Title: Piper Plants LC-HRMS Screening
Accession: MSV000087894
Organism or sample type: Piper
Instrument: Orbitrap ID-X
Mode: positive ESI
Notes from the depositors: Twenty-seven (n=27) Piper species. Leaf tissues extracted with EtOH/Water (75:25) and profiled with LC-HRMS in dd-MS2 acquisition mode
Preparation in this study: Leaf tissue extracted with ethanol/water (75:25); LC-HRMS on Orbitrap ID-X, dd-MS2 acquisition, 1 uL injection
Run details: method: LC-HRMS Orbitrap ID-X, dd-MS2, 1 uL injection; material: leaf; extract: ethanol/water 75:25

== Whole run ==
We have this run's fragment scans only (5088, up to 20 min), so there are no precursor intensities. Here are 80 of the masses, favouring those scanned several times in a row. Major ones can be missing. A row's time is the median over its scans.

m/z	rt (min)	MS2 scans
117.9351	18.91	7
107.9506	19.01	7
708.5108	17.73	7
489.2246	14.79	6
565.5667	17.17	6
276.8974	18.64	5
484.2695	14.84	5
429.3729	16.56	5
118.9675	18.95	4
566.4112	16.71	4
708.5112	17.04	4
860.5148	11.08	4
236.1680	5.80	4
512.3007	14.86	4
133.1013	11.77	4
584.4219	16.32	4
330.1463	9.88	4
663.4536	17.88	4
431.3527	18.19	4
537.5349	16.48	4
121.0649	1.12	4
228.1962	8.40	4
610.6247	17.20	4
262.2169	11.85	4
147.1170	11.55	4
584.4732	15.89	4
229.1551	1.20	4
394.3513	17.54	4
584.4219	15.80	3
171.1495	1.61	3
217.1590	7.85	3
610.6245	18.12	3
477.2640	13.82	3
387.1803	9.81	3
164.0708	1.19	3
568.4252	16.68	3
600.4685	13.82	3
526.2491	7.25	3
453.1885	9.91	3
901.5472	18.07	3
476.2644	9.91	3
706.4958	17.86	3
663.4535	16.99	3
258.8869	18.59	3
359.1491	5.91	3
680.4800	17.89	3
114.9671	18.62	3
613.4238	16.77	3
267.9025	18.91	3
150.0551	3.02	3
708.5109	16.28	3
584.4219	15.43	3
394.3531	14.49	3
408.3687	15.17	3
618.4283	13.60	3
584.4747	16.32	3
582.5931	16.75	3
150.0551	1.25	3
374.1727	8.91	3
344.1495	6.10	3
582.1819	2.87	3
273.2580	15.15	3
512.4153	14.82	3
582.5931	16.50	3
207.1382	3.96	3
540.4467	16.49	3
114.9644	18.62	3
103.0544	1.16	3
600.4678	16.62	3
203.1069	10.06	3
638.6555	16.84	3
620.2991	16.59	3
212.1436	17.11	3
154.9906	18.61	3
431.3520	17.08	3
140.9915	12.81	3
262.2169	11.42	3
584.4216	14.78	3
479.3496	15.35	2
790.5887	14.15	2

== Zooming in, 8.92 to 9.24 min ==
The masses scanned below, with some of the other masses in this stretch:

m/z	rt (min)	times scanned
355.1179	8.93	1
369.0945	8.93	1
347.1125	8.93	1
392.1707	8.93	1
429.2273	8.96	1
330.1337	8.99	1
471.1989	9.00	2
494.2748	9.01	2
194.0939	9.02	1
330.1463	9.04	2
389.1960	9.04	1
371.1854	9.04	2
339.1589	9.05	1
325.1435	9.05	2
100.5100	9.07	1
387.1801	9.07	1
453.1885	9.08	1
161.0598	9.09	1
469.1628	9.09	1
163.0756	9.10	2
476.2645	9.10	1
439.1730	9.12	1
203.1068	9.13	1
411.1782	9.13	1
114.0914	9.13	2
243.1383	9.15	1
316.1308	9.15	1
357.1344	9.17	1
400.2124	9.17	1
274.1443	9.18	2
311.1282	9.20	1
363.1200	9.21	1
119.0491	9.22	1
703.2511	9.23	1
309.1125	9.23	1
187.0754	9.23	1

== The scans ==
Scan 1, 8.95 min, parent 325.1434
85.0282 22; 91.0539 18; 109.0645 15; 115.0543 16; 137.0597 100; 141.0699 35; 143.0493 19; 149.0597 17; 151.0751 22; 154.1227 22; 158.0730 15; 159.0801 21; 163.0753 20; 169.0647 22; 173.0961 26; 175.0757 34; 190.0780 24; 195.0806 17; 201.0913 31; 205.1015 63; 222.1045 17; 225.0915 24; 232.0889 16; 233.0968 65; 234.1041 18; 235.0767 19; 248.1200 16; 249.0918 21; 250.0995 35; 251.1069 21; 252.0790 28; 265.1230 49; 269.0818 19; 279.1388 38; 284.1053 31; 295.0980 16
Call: The ion is C20H21O4+. (p = 0.97).
Assigned peaks:
m/z 85.0282 C4H5O2+
m/z 91.0539 C7H7+
m/z 109.0645 C7H9O+
m/z 115.0543 C9H7+
m/z 137.0597 C8H9O2+
m/z 141.0699 C11H9+
m/z 143.0493 C10H7O+
m/z 149.0597 C9H9O2+
m/z 151.0751 C9H11O2+
m/z 158.0730 C11H10O+•
m/z 159.0801 C11H11O+
m/z 163.0753 C10H11O2+
m/z 169.0647 C12H9O+
m/z 173.0961 C12H13O+
m/z 175.0757 C11H11O2+
m/z 190.0780 C15H10+•
m/z 195.0806 C14H11O+
m/z 201.0913 C13H13O2+
m/z 205.1015 C16H13+
m/z 222.1045 C16H14O+•
m/z 225.0915 C15H13O2+
m/z 232.0889 C17H12O+•
m/z 233.0968 C17H13O+
m/z 234.1041 C17H14O+•
m/z 248.1200 C18H16O+•
m/z 249.0918 C17H13O2+
m/z 250.0995 C17H14O2+•
m/z 251.1069 C17H15O2+
m/z 265.1230 C18H17O2+

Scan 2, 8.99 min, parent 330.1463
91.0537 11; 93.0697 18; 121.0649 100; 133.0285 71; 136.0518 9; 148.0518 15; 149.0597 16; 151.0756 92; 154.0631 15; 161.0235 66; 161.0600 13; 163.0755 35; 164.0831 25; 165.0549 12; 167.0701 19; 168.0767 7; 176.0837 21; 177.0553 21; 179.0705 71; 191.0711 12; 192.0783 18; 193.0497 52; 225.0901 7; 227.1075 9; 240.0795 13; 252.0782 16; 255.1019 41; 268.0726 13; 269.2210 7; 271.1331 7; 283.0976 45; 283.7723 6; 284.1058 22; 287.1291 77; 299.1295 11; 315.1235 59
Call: Fragments with one fitting formula: 168.0767 C7H10N3O2+, 151.0756 C9H11O2+, 121.0649 C8H9O+, 93.0697 C7H9+, 91.0537 C7H7+.

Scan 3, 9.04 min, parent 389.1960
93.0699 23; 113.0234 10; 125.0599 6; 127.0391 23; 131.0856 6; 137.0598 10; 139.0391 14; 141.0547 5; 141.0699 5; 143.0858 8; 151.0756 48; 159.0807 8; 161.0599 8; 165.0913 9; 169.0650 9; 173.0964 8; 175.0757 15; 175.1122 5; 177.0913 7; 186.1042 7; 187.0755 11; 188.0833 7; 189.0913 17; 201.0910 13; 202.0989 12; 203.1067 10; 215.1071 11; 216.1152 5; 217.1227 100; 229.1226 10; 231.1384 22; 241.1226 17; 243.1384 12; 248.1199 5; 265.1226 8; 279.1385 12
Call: The ion is C22H29O6+. (p = 1.00).
Assigned peaks:
m/z 93.0699 C7H9+
m/z 113.0234 C5H5O3+
m/z 125.0599 C7H9O2+
m/z 127.0391 C6H7O3+
m/z 131.0856 C10H11+
m/z 137.0598 C8H9O2+
m/z 139.0391 C7H7O3+
m/z 141.0547 C7H9O3+
m/z 141.0699 C11H9+
m/z 143.0858 C11H11+
m/z 151.0756 C9H11O2+
m/z 159.0807 C11H11O+
m/z 161.0599 C10H9O2+
m/z 165.0913 C10H13O2+
m/z 169.0650 C12H9O+
m/z 173.0964 C12H13O+
m/z 175.0757 C11H11O2+
m/z 175.1122 C12H15O+
m/z 177.0913 C11H13O2+
m/z 187.0755 C12H11O2+
m/z 189.0913 C12H13O2+
m/z 201.0910 C13H13O2+
m/z 202.0989 C13H14O2+•
m/z 203.1067 C13H15O2+
m/z 215.1071 C14H15O2+
m/z 217.1227 C14H17O2+
m/z 229.1226 C15H17O2+
m/z 231.1384 C15H19O2+
m/z 241.1226 C16H17O2+
m/z 243.1384 C16H19O2+
m/z 279.1385 C19H19O2+

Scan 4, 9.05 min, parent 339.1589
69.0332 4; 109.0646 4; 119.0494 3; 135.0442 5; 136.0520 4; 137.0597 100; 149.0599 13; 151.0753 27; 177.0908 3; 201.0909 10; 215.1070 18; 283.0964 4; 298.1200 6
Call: The ion is C21H23O4+. May be an in-source fragment. (p = 0.99).
Assigned peaks:
m/z 135.0442 C8H7O2+
m/z 137.0597 C8H9O2+
m/z 149.0599 C9H9O2+
m/z 151.0753 C9H11O2+
m/z 201.0909 C13H13O2+
m/z 215.1070 C14H15O2+

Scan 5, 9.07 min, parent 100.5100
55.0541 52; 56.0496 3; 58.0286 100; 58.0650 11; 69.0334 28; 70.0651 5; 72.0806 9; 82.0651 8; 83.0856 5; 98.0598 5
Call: No annotation.

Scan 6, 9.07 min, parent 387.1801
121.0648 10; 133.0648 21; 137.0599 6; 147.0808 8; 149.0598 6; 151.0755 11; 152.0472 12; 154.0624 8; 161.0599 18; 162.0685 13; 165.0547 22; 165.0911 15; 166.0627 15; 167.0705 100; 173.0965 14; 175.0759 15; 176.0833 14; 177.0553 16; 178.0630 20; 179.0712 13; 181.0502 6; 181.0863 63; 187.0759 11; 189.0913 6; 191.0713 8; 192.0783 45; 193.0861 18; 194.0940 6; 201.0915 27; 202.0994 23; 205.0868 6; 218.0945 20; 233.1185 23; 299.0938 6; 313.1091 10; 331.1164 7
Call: Likely formula C22H26O6 ([M+H]+, ion C22H27O6+). (p = 0.81).
Assigned peaks:
m/z 121.0648 C8H9O+
m/z 133.0648 C9H9O+
m/z 137.0599 C8H9O2+
m/z 147.0808 C10H11O+
m/z 149.0598 C9H9O2+
m/z 151.0755 C9H11O2+
m/z 152.0472 C8H8O3+•
m/z 161.0599 C10H9O2+
m/z 165.0547 C9H9O3+
m/z 165.0911 C10H13O2+
m/z 166.0627 C9H10O3+•
m/z 167.0705 C9H11O3+
m/z 173.0965 C12H13O+
m/z 175.0759 C11H11O2+
m/z 176.0833 C11H12O2+•
m/z 177.0553 C10H9O3+
m/z 178.0630 C10H10O3+•
m/z 181.0502 C9H9O4+
m/z 181.0863 C10H13O3+
m/z 187.0759 C12H11O2+
m/z 189.0913 C12H13O2+
m/z 192.0783 C11H12O3+•
m/z 193.0861 C11H13O3+
m/z 201.0915 C13H13O2+
m/z 202.0994 C13H14O2+•
m/z 218.0945 C13H14O3+•
m/z 331.1164 C18H19O6+

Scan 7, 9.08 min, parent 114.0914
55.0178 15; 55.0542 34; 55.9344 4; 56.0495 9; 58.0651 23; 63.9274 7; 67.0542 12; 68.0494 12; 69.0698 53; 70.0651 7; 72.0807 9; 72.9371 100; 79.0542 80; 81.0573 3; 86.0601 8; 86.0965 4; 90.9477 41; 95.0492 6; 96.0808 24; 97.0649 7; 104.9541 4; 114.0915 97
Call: Likely formula C6H11NO ([M+H]+, ion C6H12NO+). (p = 0.79).
Assigned peaks:
m/z 55.0178 C3H3O+
m/z 55.0542 C4H7+
m/z 56.0495 C3H6N+
m/z 58.0651 C3H8N+
m/z 67.0542 C5H7+
m/z 68.0494 C4H6N+
m/z 69.0698 C5H9+
m/z 70.0651 C4H8N+
m/z 72.0807 C4H10N+
m/z 79.0542 C6H7+
m/z 86.0601 C4H8NO+
m/z 96.0808 C6H10N+
m/z 97.0649 C6H9O+
m/z 114.0915 C6H12NO+ (precursor)
Possible structures (probability):
0.12 Caprolactam, OC1=NCCCCC1 as [M+H]+
0.04 Aminocaproic acid, NCCCCCC(=O)O as [M+H-H2O]+
0.04 Leucine, CC(C)CC(N)C(=O)O as [M+H-H2O]+
0.03 3-iminohexan-2-one, CCCC(=N)C(C)=O as [M+H]+
0.77 none of these

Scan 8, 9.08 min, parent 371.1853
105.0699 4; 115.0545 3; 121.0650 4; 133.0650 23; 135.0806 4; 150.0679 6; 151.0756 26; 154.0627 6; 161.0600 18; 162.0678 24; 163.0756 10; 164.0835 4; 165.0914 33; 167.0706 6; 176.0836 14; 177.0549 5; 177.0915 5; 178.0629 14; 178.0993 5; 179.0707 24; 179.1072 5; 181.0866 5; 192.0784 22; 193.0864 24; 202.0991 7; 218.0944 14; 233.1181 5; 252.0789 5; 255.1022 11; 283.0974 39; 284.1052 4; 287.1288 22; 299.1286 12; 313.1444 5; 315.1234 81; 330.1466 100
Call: Likely formula C22H26O5 ([M+H]+, ion C22H27O5+). (p = 0.79).
Assigned peaks:
m/z 121.0650 C8H9O+
m/z 133.0650 C9H9O+
m/z 135.0806 C9H11O+
m/z 151.0756 C9H11O2+
m/z 161.0600 C10H9O2+
m/z 162.0678 C10H10O2+•
m/z 163.0756 C10H11O2+
m/z 165.0914 C10H13O2+
m/z 167.0706 C9H11O3+
m/z 176.0836 C11H12O2+•
m/z 177.0549 C10H9O3+
m/z 177.0915 C11H13O2+
m/z 178.0629 C10H10O3+•
m/z 179.0707 C10H11O3+
m/z 179.1072 C11H15O2+
m/z 181.0866 C10H13O3+
m/z 192.0784 C11H12O3+•
m/z 193.0864 C11H13O3+
m/z 218.0944 C13H14O3+•
m/z 255.1022 C16H15O3+
m/z 315.1234 C18H19O5+
m/z 330.1466 C19H22O5+•

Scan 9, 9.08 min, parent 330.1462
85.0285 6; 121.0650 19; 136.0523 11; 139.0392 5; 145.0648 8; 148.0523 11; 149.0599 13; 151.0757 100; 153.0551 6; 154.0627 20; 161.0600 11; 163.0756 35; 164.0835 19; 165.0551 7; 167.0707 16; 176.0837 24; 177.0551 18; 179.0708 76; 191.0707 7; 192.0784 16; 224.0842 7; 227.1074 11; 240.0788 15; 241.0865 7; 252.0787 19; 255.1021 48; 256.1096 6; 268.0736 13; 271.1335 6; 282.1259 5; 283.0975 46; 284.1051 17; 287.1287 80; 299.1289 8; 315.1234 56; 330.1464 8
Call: Fragments with one fitting formula: 151.0757 C9H11O2+, 139.0392 C7H7O3+, 121.0650 C8H9O+, 85.0285 C4H5O2+. Ranked ion formulas (unconfirmed): C16H25ClNO4+, score 0.08.

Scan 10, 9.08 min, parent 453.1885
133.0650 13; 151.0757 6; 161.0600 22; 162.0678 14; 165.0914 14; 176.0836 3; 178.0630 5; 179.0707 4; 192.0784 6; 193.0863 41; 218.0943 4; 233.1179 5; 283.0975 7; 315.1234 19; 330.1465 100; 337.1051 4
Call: Likely formula C24H30O7 ([M+Na]+, ion C24H30NaO7+). (p = 0.97).
Assigned peaks:
m/z 133.0650 C9H9O+
m/z 151.0757 C9H11O2+
m/z 161.0600 C10H9O2+
m/z 162.0678 C10H10O2+•
m/z 165.0914 C10H13O2+
m/z 179.0707 C10H11O3+
m/z 193.0863 C11H13O3+
m/z 233.1179 C14H17O3+
m/z 315.1234 C18H19O5+
m/z 330.1465 C19H22O5+•
m/z 337.1051 C18H18NaO5+
Possible structures for C24H30O7 [M+Na]+ (probability):
0.19 Piperkadsin b, C=CCC1(C(C)C(OC(C)=O)c2ccc(OC)c(OC)c2)C=C(OC)C(OC)=CC1=O
0.15 C=CCc1cc(OC)c(OC)cc1OC(C)C(OC(C)=O)c1ccc(OC)c(OC)c1
0.04 C=CCc1ccc(OC)c(OC(C)C(OC(C)=O)c2ccc(OC)c(OC)c2)c1OC
0.62 none of these

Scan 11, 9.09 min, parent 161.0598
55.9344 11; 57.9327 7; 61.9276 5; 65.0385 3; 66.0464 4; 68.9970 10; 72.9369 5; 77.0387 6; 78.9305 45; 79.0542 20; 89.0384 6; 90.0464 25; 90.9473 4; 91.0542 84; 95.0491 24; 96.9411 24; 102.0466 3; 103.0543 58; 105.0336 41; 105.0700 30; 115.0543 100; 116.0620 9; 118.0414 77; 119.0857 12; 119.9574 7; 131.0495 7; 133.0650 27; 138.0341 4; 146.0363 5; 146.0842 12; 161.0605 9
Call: The ion is C10H9O2+. (p = 1.00).
Assigned peaks:
m/z 68.9970 C3HO2+
m/z 77.0387 C6H5+
m/z 79.0542 C6H7+
m/z 89.0384 C7H5+
m/z 90.0464 C7H6+•
m/z 91.0542 C7H7+
m/z 95.0491 C6H7O+
m/z 103.0543 C8H7+
m/z 105.0336 C7H5O+
m/z 105.0700 C8H9+
m/z 115.0543 C9H7+
m/z 118.0414 C8H6O+•
m/z 131.0495 C9H7O+
m/z 133.0650 C9H9O+
m/z 161.0605 C10H9O2+ (precursor)

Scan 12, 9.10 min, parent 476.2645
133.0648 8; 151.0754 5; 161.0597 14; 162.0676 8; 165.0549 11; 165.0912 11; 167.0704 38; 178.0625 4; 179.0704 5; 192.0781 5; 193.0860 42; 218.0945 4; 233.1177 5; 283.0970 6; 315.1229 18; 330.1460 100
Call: Likely formula C26H34O7 ([M+NH4]+, ion C26H38NO7+). (p = 0.82).
Assigned peaks:
m/z 133.0648 C9H9O+
m/z 151.0754 C9H11O2+
m/z 161.0597 C10H9O2+
m/z 165.0549 C9H9O3+
m/z 165.0912 C10H13O2+
m/z 167.0704 C9H11O3+
m/z 179.0704 C10H11O3+
m/z 193.0860 C11H13O3+
m/z 233.1177 C14H17O3+
m/z 315.1229 C18H19O5+
m/z 330.1460 C19H22O5+•

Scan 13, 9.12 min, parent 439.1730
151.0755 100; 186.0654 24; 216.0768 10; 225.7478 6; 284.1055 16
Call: Tentative composition C23H28NaO7+. This ion alone may not settle the call. (p = 0.89).
Assigned peaks:
m/z 151.0755 C9H11O2+
m/z 186.0654 C10H11NaO2+•

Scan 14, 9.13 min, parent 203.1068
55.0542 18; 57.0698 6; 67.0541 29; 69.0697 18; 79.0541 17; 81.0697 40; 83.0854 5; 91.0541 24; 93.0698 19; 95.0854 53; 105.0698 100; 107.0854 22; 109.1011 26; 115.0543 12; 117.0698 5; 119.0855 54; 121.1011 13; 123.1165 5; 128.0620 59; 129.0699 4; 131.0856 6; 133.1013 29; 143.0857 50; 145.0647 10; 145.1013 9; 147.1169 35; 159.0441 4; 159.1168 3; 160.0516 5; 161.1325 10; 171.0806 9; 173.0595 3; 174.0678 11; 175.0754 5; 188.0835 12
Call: The ion is C13H15O2+. May be an in-source fragment. (p = 0.99).
Assigned peaks:
m/z 55.0542 C4H7+
m/z 57.0698 C4H9+
m/z 67.0541 C5H7+
m/z 69.0697 C5H9+
m/z 79.0541 C6H7+
m/z 81.0697 C6H9+
m/z 83.0854 C6H11+
m/z 91.0541 C7H7+
m/z 93.0698 C7H9+
m/z 95.0854 C7H11+
m/z 105.0698 C8H9+
m/z 107.0854 C8H11+
m/z 115.0543 C9H7+
m/z 117.0698 C9H9+
m/z 119.0855 C9H11+
m/z 121.1011 C9H13+
m/z 128.0620 C10H8+•
m/z 129.0699 C10H9+
m/z 131.0856 C10H11+
m/z 133.1013 C10H13+
m/z 143.0857 C11H11+
m/z 145.0647 C10H9O+
m/z 145.1013 C11H13+
m/z 147.1169 C11H15+
m/z 159.0441 C10H7O2+
m/z 171.0806 C12H11O+
m/z 174.0678 C11H10O2+•
m/z 175.0754 C11H11O2+
m/z 188.0835 C12H12O2+•

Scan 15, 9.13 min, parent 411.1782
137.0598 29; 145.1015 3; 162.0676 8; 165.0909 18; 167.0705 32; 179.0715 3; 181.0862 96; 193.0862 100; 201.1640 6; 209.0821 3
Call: Likely formula C22H28O6 ([M+Na]+, ion C22H28NaO6+). This ion alone may not settle the call. (p = 0.77).
Assigned peaks:
m/z 137.0598 C8H9O2+
m/z 165.0909 C10H13O2+
m/z 167.0705 C9H11O3+
m/z 181.0862 C10H13O3+
m/z 193.0862 C11H13O3+
m/z 201.1640 C15H21+

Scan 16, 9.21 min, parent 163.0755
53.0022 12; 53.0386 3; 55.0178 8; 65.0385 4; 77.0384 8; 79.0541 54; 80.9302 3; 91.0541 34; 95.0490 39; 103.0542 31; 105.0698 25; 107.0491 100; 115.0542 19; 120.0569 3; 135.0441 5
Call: The ion is C10H11O2+. (p = 1.00).
Assigned peaks:
m/z 53.0022 C3HO+
m/z 55.0178 C3H3O+
m/z 65.0385 C5H5+
m/z 77.0384 C6H5+
m/z 79.0541 C6H7+
m/z 91.0541 C7H7+
m/z 95.0490 C6H7O+
m/z 103.0542 C8H7+
m/z 105.0698 C8H9+
m/z 107.0491 C7H7O+
m/z 115.0542 C9H7+
m/z 135.0441 C8H7O2+

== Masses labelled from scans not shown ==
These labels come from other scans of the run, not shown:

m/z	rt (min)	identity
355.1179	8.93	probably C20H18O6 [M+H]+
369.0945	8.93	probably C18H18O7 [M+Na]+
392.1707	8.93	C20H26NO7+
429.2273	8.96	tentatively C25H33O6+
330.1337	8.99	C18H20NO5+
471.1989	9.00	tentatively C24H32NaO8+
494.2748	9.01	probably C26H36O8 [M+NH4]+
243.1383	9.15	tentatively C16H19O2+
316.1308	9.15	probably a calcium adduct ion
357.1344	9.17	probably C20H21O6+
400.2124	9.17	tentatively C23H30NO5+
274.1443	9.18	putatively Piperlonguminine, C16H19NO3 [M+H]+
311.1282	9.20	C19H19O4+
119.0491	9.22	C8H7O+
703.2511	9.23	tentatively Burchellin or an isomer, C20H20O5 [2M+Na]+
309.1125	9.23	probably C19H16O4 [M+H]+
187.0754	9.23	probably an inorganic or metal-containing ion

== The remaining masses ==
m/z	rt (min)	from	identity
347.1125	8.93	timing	probably [M+H]+ of the molecule that gives 369.0945 (C18H18O7)
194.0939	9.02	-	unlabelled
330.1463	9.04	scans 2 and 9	unlabelled
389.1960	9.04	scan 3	C22H29O6+
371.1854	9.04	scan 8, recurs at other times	probably C22H26O5 [M+H]+ (perhaps background, or a peak's tail)
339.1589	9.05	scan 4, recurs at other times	C21H23O4+ (perhaps background, or a peak's tail)
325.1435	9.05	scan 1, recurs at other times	C20H21O4+ (perhaps background, or a peak's tail)
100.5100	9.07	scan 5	unlabelled
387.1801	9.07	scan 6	probably C22H26O6 [M+H]+
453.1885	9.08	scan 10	probably C24H30O7 [M+Na]+
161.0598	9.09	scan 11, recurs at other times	C10H9O2+ (perhaps background, or a peak's tail)
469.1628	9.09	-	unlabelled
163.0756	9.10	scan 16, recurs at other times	C10H11O2+ (perhaps background, or a peak's tail)
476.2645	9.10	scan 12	probably C26H34O7 [M+NH4]+
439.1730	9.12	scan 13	tentatively C23H28NaO7+
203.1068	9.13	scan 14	C13H15O2+
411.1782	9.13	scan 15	probably C22H28O6 [M+Na]+
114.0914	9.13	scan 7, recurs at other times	probably C6H11NO [M+H]+ (perhaps background, or a peak's tail)
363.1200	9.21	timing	probably [M+Na]+ of the molecule that gives 703.2511 (tentatively Burchellin or an isomer)

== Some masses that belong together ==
- At 8.93 min, 2 masses probably come from one molecule, C18H18O7: 369.0945 [M+Na]+ and 347.1125 [M+H]+.
- At 9.23 min, 2 masses probably come from one molecule, tentatively Burchellin or an isomer (C20H20O5): 703.2511 [2M+Na]+ and 363.1200 [M+Na]+.